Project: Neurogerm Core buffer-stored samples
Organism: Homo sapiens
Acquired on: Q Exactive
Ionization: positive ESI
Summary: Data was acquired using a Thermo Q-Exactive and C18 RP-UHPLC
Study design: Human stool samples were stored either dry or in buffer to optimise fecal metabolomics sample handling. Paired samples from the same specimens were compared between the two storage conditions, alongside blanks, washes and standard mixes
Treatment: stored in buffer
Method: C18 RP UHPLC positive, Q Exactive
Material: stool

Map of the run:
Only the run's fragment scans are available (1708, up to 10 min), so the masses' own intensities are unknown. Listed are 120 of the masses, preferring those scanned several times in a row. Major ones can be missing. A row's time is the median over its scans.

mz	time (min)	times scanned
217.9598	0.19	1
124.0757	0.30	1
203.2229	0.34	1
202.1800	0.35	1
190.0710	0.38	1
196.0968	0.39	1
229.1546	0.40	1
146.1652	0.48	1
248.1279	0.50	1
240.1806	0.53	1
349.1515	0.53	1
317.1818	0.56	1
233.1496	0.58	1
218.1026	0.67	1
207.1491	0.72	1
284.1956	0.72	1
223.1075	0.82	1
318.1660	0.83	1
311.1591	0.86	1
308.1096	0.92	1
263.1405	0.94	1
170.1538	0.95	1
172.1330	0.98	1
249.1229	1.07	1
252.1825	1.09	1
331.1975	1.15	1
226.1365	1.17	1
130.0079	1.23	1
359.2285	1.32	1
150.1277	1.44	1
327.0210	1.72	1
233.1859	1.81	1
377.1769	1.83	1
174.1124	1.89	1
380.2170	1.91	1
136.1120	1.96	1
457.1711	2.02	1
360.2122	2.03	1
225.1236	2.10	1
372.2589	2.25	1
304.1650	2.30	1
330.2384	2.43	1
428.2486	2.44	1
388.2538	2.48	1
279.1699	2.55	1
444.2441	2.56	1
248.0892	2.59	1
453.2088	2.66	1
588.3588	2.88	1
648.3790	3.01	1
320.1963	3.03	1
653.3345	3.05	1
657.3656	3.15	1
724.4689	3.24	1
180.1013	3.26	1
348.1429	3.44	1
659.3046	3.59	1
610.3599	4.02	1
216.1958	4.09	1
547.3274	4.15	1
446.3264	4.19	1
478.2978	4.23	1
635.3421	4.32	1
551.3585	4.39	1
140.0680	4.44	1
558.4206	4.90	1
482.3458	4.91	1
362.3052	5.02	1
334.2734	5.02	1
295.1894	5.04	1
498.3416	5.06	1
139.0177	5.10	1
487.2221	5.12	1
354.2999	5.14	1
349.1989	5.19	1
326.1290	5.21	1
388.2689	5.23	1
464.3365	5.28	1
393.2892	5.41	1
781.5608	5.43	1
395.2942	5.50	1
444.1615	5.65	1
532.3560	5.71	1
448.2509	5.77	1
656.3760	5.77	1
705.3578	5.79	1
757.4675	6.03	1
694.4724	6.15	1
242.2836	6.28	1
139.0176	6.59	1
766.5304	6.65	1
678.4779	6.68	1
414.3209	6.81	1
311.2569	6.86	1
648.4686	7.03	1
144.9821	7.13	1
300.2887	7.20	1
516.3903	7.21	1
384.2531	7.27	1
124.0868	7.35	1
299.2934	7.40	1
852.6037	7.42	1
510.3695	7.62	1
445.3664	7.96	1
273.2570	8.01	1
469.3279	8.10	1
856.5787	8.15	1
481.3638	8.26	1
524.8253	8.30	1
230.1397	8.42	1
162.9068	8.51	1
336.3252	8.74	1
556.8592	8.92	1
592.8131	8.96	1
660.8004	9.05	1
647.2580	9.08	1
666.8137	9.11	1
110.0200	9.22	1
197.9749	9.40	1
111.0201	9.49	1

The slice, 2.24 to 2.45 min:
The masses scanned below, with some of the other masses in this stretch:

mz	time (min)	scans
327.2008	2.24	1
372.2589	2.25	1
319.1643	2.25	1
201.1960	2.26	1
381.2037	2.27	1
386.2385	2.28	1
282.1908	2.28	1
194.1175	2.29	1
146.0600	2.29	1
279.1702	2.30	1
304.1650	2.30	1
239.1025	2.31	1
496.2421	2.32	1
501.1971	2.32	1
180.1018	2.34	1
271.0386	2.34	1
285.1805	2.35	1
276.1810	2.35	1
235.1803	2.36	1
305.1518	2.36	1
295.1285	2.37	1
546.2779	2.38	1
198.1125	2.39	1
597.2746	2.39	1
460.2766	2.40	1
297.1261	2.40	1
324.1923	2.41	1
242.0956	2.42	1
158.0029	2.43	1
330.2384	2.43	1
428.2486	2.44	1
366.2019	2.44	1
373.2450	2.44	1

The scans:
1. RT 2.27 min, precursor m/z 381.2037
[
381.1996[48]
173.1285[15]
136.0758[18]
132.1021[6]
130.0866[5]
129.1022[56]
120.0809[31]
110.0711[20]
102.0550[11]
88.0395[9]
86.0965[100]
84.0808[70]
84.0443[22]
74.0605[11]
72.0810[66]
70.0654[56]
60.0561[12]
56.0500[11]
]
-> By mass alone: 173.1285 C8H17N2O2+, 136.0758 C8H10NO+, 132.1021 C6H14NO2+, 130.0866 C6H12NO2+, 120.0809 C8H10N+, 110.0711 C5H8N3+, 102.0550 C4H8NO2+, 88.0395 C3H6NO2+, 86.0965 C5H12N+, 84.0808 C5H10N+, 84.0443 C4H6NO+, 74.0605 C3H8NO+, 72.0810 C4H10N+, 70.0654 C4H8N+, 56.0500 C3H6N+.

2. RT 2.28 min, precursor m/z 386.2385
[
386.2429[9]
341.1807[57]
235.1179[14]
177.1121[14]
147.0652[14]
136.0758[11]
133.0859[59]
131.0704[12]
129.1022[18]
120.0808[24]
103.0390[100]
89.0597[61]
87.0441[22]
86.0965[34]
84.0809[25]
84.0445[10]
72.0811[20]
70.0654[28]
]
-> Ion formula C16H36NO9+; adduct and structure open. Confidence 0.98.
Fragment ions: 87.0441 C4H7O2+; 89.0597 C4H9O2+; 103.0390 C4H7O3+; 131.0704 C6H11O3+; 133.0859 C6H13O3+; 147.0652 C6H11O4+; 177.1121 C8H17O4+; 341.1807 C14H29O9+ loss of C2H7N; 386.2429 C16H36NO9+ (precursor)

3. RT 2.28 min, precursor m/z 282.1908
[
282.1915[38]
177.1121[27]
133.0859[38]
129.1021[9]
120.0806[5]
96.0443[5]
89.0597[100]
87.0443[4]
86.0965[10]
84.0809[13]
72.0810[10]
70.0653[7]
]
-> Likely 18-Crown-6, C1COCCOCCOCCOCCOCCO1 (C12H24O6, [M+NH4]+). Confidence 0.77. Likely class: Organooxygen compounds.
Fragment ions: 87.0443 C4H7O2+; 89.0597 C4H9O2+ loss of C8H19NO4; 133.0859 C6H13O3+ loss of C6H15NO3; 177.1121 C8H17O4+ loss of C4H11NO2; 282.1915 C12H28NO6+ (precursor)
Ranked candidates for C12H24O6 [M+NH4]+: 77% 18-Crown-6, C1COCCOCCOCCOCCOCCO1; 23% none of these

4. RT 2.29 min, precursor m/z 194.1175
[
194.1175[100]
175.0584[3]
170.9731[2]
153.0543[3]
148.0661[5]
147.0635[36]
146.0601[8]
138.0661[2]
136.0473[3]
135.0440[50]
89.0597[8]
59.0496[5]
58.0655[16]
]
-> C11H16NO2+; most likely C11H15NO2 as [M+H]+. No structure assigned. Confidence 0.88.
Fragment ions: 58.0655 C3H8N+ loss of C8H8O2; 59.0496 C3H7O+ loss of C8H9NO; 135.0440 C8H7O2+ loss of C3H9N; 146.0601 C9H8NO+; 194.1175 C11H16NO2+ (precursor)

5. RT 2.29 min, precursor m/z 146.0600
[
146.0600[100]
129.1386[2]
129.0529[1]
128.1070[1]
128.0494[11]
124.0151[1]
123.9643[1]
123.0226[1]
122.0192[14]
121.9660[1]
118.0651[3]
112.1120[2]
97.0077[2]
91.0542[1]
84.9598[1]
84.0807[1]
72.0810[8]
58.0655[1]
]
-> Ion formula C9H8NO+; adduct and structure open.

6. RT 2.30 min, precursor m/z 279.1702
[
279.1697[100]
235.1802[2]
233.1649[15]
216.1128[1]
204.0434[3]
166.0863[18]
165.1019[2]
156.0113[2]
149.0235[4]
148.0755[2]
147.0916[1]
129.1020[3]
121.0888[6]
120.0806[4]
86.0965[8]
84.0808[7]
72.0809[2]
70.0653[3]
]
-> C15H23N2O3+; most likely C15H22N2O3 as [M+H]+. No structure assigned. Confidence 0.82. Likely class: Carboxylic acids and derivatives.
Fragment ions: 70.0653 C4H8N+; 72.0809 C4H10N+; 84.0808 C5H10N+ loss of C10H13NO3; 86.0965 C5H12N+ loss of C10H11NO3; 120.0806 C8H10N+ loss of C7H13NO3; 121.0888 C8H11N+•; 129.1020 C6H13N2O+ loss of C9H10O2; 147.0916 C9H11N2+ loss of C6H12O3; 148.0755 C9H10NO+ loss of C6H13NO2; 149.0235 C8H5O3+ loss of C7H18N2; 165.1019 C9H13N2O+ loss of C6H10O2; 166.0863 C9H12NO2+ loss of C6H11NO; 233.1649 C14H21N2O+ loss of CH2O2; 235.1802 C14H23N2O+ loss of CO2; 279.1697 C15H23N2O3+ (precursor)

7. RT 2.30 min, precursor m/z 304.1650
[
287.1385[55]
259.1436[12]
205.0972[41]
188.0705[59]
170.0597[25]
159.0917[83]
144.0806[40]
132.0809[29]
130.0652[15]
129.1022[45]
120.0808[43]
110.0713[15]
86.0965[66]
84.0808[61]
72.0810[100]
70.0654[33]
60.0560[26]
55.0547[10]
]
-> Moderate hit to Val-trp, CC(C)C(N)C(=O)NC(Cc1c[nH]c2ccccc12)C(=O)O; C16H21N3O3 as [M+H]+. The formula is firmer than the structure. Compound class: Organic acids and derivatives > Carboxylic acids and derivatives.
Fragment ions: 55.0547 C4H7+; 70.0654 C4H8N+; 72.0810 C4H10N+; 84.0808 C5H10N+; 86.0965 C5H12N+; 110.0713 C5H8N3+ loss of C11H14O3; 120.0808 C8H10N+ loss of C8H12N2O3; 129.1022 C6H13N2O+ loss of C10H9NO2; 130.0652 C9H8N+ loss of C7H14N2O3; 132.0809 C9H10N+ loss of C7H12N2O3; 144.0806 C10H10N+ loss of C6H12N2O3; 159.0917 C10H11N2+ loss of C6H11NO3; 170.0597 C11H8NO+ loss of C5H14N2O2; 188.0705 C11H10NO2+ loss of C5H12N2O; 205.0972 C11H13N2O2+ loss of C5H9NO; 287.1385 C16H19N2O3+ loss of NH3

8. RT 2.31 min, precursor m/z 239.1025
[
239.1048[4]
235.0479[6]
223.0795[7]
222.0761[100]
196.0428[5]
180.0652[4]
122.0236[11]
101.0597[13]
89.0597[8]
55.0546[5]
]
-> Ion formula C11H15N2O4+; adduct and structure open. Confidence 0.97.
Fragment ions: 55.0546 C4H7+ loss of C7H8N2O4; 89.0597 C4H9O2+ loss of C7H6N2O2; 101.0597 C5H9O2+ loss of C6H6N2O2; 122.0236 C6H4NO2+ loss of C5H11NO2; 180.0652 C9H10NO3+ loss of C2H5NO; 222.0761 C11H12NO4+ loss of NH3; 239.1048 C11H15N2O4+ (precursor)

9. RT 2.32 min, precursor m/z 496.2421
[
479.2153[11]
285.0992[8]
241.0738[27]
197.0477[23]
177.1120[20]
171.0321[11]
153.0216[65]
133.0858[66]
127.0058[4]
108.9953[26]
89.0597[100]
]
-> Tentatively Di-dihydrocaffeoyl spermidine, O=C(CCc1ccc(O)c(O)c1)NCCCCNCCCNC(=O)CCc1ccc(O)c(O)c1 or a related isomer (C25H35N3O6, [M+Na]+). Another ion of the same compound would help confirm this. Confidence 0.55.
Fragment ions: 197.0477 C12H7NO2+•; 479.2153 C25H32N2NaO6+ loss of NH3

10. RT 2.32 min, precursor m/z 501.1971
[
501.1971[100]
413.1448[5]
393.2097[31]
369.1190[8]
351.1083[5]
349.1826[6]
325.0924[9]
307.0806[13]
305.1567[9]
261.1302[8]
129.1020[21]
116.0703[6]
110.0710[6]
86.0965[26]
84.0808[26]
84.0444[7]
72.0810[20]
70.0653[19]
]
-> By mass alone: 116.0703 C5H10NO2+, 110.0710 C5H8N3+, 86.0965 C5H12N+, 84.0808 C5H10N+, 84.0444 C4H6NO+, 72.0810 C4H10N+, 70.0653 C4H8N+.

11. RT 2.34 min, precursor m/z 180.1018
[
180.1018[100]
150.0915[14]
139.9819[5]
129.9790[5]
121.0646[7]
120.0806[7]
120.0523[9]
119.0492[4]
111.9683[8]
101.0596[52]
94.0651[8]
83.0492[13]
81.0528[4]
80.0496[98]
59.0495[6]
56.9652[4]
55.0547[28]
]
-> Ion formula C10H14NO2+; adduct and structure open. Confidence 1.00.
Fragment ions: 55.0547 C4H7+ loss of C6H7NO2; 59.0495 C3H7O+ loss of C7H7NO; 80.0496 C5H6N+ loss of C5H8O2; 83.0492 C5H7O+ loss of C5H7NO; 94.0651 C6H8N+ loss of C4H6O2; 101.0596 C5H9O2+ loss of C5H5N; 119.0492 C8H7O+ loss of C2H7NO; 120.0806 C8H10N+ loss of C2H4O2; 121.0646 C8H9O+ loss of C2H5NO; 150.0915 C9H12NO+ loss of CH2O; 180.1018 C10H14NO2+ (precursor)
Ranked candidates for C10H14NO2 [M]+: 22% carboxybutylpyridinium, O=C(O)CCCC[n+]1ccccc1; 78% none of these

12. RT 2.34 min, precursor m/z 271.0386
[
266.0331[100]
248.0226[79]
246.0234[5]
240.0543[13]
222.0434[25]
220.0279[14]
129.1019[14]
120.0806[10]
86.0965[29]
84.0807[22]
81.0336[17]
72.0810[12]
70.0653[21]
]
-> Reads as metal adduct ion. Confidence 0.66.

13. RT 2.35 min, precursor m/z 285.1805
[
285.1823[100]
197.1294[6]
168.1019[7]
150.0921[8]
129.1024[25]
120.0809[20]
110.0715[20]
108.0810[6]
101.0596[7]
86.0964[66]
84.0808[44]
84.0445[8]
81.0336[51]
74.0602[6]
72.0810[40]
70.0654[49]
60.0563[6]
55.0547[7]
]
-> Best ion formula, uncertain: C14H25N2O4+. Confidence 0.70.
Fragment ions: 55.0547 C4H7+; 70.0654 C4H8N+; 72.0810 C4H10N+; 74.0602 C3H8NO+; 81.0336 C5H5O+; 84.0445 C4H6NO+; 84.0808 C5H10N+; 86.0964 C5H12N+ loss of C9H13NO4; 101.0596 C5H9O2+ loss of C9H16N2O2; 108.0810 C7H10N+ loss of C7H15NO4; 120.0809 C8H10N+ loss of C6H15NO4; 129.1024 C6H13N2O+ loss of C8H12O3; 150.0921 C9H12NO+ loss of C5H13NO3; 168.1019 C9H14NO2+ loss of C5H11NO2; 197.1294 C10H17N2O2+ loss of C4H8O2; 285.1823 C14H25N2O4+ (precursor)

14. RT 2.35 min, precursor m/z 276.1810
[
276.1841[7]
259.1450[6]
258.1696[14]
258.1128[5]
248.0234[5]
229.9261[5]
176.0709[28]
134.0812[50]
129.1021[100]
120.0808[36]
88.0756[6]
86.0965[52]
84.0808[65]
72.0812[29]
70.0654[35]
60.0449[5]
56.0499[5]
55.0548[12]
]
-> C13H26NO5+; most likely C13H25NO5 as [M+H]+. No structure assigned. A better scan would help confirm this. Confidence 0.79.
Fragment ions: 55.0548 C4H7+; 56.0499 C3H6N+; 60.0449 C2H6NO+; 70.0654 C4H8N+; 72.0812 C4H10N+; 84.0808 C5H10N+ loss of C8H16O5; 86.0965 C5H12N+ loss of C8H14O5; 88.0756 C4H10NO+ loss of C9H16O4; 120.0808 C8H10N+; 134.0812 C5H12NO3+ loss of C8H14O2; 258.1696 C13H24NO4+ loss of H2O

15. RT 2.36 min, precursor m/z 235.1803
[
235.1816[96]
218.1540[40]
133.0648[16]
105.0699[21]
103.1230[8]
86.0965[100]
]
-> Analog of C3:0 Cadaverine (CCC(=O)NCCCCCN); mass difference +76.0313, +C6H4. So [M+H]+ of C14H22N2O. The link is tentative.
Fragment ions: 86.0965 C5H12N+ loss of C9H11NO; 103.1230 C5H15N2+ loss of C9H8O; 133.0648 C9H9O+ loss of C5H14N2; 218.1540 C14H20NO+ loss of NH3; 235.1816 C14H23N2O+ (precursor)

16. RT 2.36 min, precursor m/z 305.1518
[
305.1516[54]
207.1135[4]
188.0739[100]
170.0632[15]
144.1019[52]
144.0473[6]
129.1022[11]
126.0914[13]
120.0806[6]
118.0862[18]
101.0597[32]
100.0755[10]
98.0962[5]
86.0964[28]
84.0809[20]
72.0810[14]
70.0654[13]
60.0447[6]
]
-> C13H25N2O4S+; most likely C13H24N2O4S as [M+H]+. No structure assigned. A better scan would help confirm this. Confidence 0.73.
Fragment ions: 60.0447 C2H6NO+; 70.0654 C4H8N+; 72.0810 C4H10N+; 84.0809 C5H10N+; 86.0964 C5H12N+; 98.0962 C6H12N+; 100.0755 C5H10NO+; 101.0597 C5H9O2+; 118.0862 C5H12NO2+ loss of C8H13NO2S; 120.0806 C8H10N+; 126.0914 C7H12NO+ loss of C6H13NO3S; 129.1022 C6H13N2O+ loss of C7H12O3S; 144.0473 C6H10NOS+ loss of C7H15NO3; 144.1019 C7H14NO2+ loss of C6H11NO2S; 170.0632 C8H12NOS+ loss of C5H13NO3; 188.0739 C8H14NO2S+ loss of C5H11NO2; 207.1135 C11H15N2O2+; 305.1516 C13H25N2O4S+ (precursor)

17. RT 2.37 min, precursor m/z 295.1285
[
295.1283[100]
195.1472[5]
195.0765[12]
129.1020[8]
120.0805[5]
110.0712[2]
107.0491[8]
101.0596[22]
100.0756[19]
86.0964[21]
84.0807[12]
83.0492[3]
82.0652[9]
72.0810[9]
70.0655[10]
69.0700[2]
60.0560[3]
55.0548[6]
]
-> Best ion formula, uncertain: C14H19N2O5+. Confidence 0.69.
Fragment ions: 55.0548 C4H7+; 69.0700 C5H9+; 70.0655 C4H8N+; 72.0810 C4H10N+; 82.0652 C5H8N+; 83.0492 C5H7O+; 84.0807 C5H10N+; 86.0964 C5H12N+; 100.0756 C5H10NO+ loss of C9H9NO4; 101.0596 C5H9O2+ loss of C9H10N2O3; 107.0491 C7H7O+ loss of C7H12N2O4; 120.0805 C8H10N+ loss of C6H9NO5; 129.1020 C6H13N2O+ loss of C8H6O4; 195.0765 C9H11N2O3+ loss of C5H8O2; 295.1283 C14H19N2O5+ (precursor)

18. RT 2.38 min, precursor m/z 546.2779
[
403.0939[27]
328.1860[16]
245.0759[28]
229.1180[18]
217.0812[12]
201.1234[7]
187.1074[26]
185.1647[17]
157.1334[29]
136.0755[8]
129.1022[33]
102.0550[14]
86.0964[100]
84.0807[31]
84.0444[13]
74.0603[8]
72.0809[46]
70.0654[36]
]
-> Best ion formula, uncertain: C23H40N5O10+. This spectrum alone may not be enough to confirm it. Confidence 0.66.
Fragment ions: 70.0654 C4H8N+; 72.0809 C4H10N+; 74.0603 C3H8NO+; 84.0444 C4H6NO+; 84.0807 C5H10N+; 86.0964 C5H12N+; 102.0550 C4H8NO2+; 129.1022 C6H13N2O+; 136.0755 C8H10NO+; 157.1334 C8H17N2O+; 185.1647 C10H21N2O+; 187.1074 C8H15N2O3+; 201.1234 C9H17N2O3+; 217.0812 C8H13N2O5+; 229.1180 C10H17N2O4+; 245.0759 C9H13N2O6+; 328.1860 C15H26N3O5+

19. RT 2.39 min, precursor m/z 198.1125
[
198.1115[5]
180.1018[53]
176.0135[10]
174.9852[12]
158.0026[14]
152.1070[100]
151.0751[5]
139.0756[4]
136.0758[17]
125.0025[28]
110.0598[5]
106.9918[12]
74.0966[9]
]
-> C10H16NO3+; most likely C10H15NO3 as [M+H]+. No structure assigned. Confidence 0.80.
Fragment ions: 74.0966 C4H12N+ loss of C6H4O3; 110.0598 C6H8NO+ loss of C4H8O2; 136.0758 C8H10NO+ loss of C2H6O2; 139.0756 C8H11O2+ loss of C2H5NO; 151.0751 C9H11O2+ loss of CH5NO; 152.1070 C9H14NO+ loss of CH2O2; 180.1018 C10H14NO2+ loss of H2O; 198.1115 C10H16NO3+ (precursor)

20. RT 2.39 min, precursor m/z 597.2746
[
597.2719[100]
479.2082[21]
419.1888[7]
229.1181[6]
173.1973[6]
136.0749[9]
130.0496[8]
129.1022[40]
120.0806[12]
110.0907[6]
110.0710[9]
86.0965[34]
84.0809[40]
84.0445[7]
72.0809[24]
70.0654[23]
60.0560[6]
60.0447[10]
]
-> By mass alone: 130.0496 C5H8NO3+, 129.1022 C6H13N2O+, 120.0806 C8H10N+, 110.0710 C5H8N3+, 86.0965 C5H12N+, 84.0809 C5H10N+, 84.0445 C4H6NO+, 72.0809 C4H10N+, 70.0654 C4H8N+, 60.0447 C2H6NO+.

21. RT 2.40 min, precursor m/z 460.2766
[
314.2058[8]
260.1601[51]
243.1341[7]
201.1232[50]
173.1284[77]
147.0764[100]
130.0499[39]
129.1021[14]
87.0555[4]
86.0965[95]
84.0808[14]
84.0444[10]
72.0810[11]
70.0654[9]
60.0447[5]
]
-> C20H38N5O7+; most likely C20H37N5O7 as [M+H]+. No structure assigned. Confidence 0.98.
Fragment ions: 60.0447 C2H6NO+; 70.0654 C4H8N+; 72.0810 C4H10N+; 84.0444 C4H6NO+; 84.0808 C5H10N+; 86.0965 C5H12N+; 87.0555 C3H7N2O+; 129.1021 C6H13N2O+; 130.0499 C5H8NO3+; 147.0764 C5H11N2O3+; 173.1284 C8H17N2O2+; 201.1232 C9H17N2O3+; 243.1341 C11H19N2O4+; 260.1601 C11H22N3O4+; 314.2058 C15H28N3O4+ loss of C5H10N2O3

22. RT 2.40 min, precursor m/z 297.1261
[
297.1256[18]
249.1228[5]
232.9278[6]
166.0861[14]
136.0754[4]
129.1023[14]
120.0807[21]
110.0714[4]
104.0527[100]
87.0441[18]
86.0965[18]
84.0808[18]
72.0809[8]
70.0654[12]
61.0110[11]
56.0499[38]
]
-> Level 3: C14H20N2O3S | [M+H]+ | H-Met-Phe-OH or isomer | CSCCC(N)C(=O)NC(Cc1ccccc1)C(=O)O. Belongs to Organic acids and derivatives / Carboxylic acids and derivatives.
Fragment ions: 56.0499 C3H6N+; 61.0110 C2H5S+; 70.0654 C4H8N+; 72.0809 C4H10N+; 84.0808 C5H10N+; 86.0965 C5H12N+; 104.0527 C4H10NS+ loss of C10H11NO3; 120.0807 C8H10N+ loss of C6H11NO3S; 166.0861 C9H12NO2+ loss of C5H9NOS; 249.1228 C13H17N2O3+ loss of CH4S; 297.1256 C14H21N2O3S+ (precursor)

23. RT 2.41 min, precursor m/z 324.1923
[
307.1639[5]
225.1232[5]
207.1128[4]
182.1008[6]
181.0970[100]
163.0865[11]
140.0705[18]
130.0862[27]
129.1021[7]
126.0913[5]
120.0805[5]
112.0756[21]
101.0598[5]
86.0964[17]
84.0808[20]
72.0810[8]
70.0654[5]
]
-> Best ion formula, uncertain: C16H26N3O4+. This spectrum alone may not be enough to confirm it. Confidence 0.68.
Fragment ions: 70.0654 C4H8N+; 72.0810 C4H10N+; 84.0808 C5H10N+; 86.0964 C5H12N+; 101.0598 C5H9O2+; 112.0756 C6H10NO+; 120.0805 C8H10N+; 126.0913 C7H12NO+ loss of C9H14N2O3; 129.1021 C6H13N2O+ loss of C10H13NO3; 130.0862 C6H12NO2+ loss of C10H14N2O2; 140.0705 C7H10NO2+ loss of C9H16N2O2; 163.0865 C9H11N2O+ loss of C7H15NO3; 181.0970 C9H13N2O2+ loss of C7H13NO2; 207.1128 C11H15N2O2+ loss of C5H11NO2; 225.1232 C11H17N2O3+ loss of C5H9NO; 307.1639 C16H23N2O4+ loss of NH3

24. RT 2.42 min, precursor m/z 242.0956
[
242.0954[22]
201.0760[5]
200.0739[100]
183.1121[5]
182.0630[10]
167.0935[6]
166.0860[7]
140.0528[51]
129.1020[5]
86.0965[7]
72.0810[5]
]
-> Formula candidates: C10H16N3O2S+, score 0.57. Top candidate: [M+H]+ of C10H15N3O2S. If C10H16N3O2S+: fragment formulas: 200.0739 C9H14NO2S+, 183.1121 C9H15N2O2+, 182.0630 C9H12NOS+, 166.0860 C9H12NO2+, 140.0528 C7H10NS+, 129.1020 C6H13N2O+, 86.0965 C5H12N+, 72.0810 C4H10N+.

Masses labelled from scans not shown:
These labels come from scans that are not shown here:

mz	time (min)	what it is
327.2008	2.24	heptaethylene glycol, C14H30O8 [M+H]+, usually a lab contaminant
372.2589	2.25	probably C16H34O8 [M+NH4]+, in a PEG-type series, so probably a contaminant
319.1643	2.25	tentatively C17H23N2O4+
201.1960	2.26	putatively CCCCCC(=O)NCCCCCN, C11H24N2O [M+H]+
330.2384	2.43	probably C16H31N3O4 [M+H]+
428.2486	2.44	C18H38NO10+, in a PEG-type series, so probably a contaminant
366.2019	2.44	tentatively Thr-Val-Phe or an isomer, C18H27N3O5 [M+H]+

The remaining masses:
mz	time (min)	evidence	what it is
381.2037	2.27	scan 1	unassigned
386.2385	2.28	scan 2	C16H36NO9+
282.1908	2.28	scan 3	likely 18-Crown-6, C12H24O6 [M+NH4]+, usually a lab contaminant
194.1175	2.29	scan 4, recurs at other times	probably C11H15NO2 [M+H]+ (perhaps background, or a peak's tail)
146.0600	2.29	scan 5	probably C9H8NO+
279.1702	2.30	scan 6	probably C15H22N2O3 [M+H]+
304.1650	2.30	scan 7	tentatively Val-trp or an isomer, C16H21N3O3 [M+H]+
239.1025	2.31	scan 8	C11H15N2O4+
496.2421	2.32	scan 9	tentatively Di-dihydrocaffeoyl spermidine or an isomer, C25H35N3O6 [M+Na]+
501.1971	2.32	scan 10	unassigned
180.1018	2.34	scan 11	C10H14NO2+
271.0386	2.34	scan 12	probably a metal adduct ion
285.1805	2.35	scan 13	tentatively C14H25N2O4+
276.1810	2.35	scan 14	probably C13H25NO5 [M+H]+
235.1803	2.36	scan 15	probably C14H22N2O [M+H]+
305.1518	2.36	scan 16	probably C13H24N2O4S [M+H]+
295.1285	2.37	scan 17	tentatively C14H19N2O5+
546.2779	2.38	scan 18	tentatively C23H40N5O10+
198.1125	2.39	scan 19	probably C10H15NO3 [M+H]+
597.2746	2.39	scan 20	unassigned
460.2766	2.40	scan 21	probably C20H37N5O7 [M+H]+
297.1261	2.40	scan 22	tentatively H-Met-Phe-OH or an isomer, C14H20N2O3S [M+H]+
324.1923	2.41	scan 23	tentatively C16H26N3O4+
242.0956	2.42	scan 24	unassigned
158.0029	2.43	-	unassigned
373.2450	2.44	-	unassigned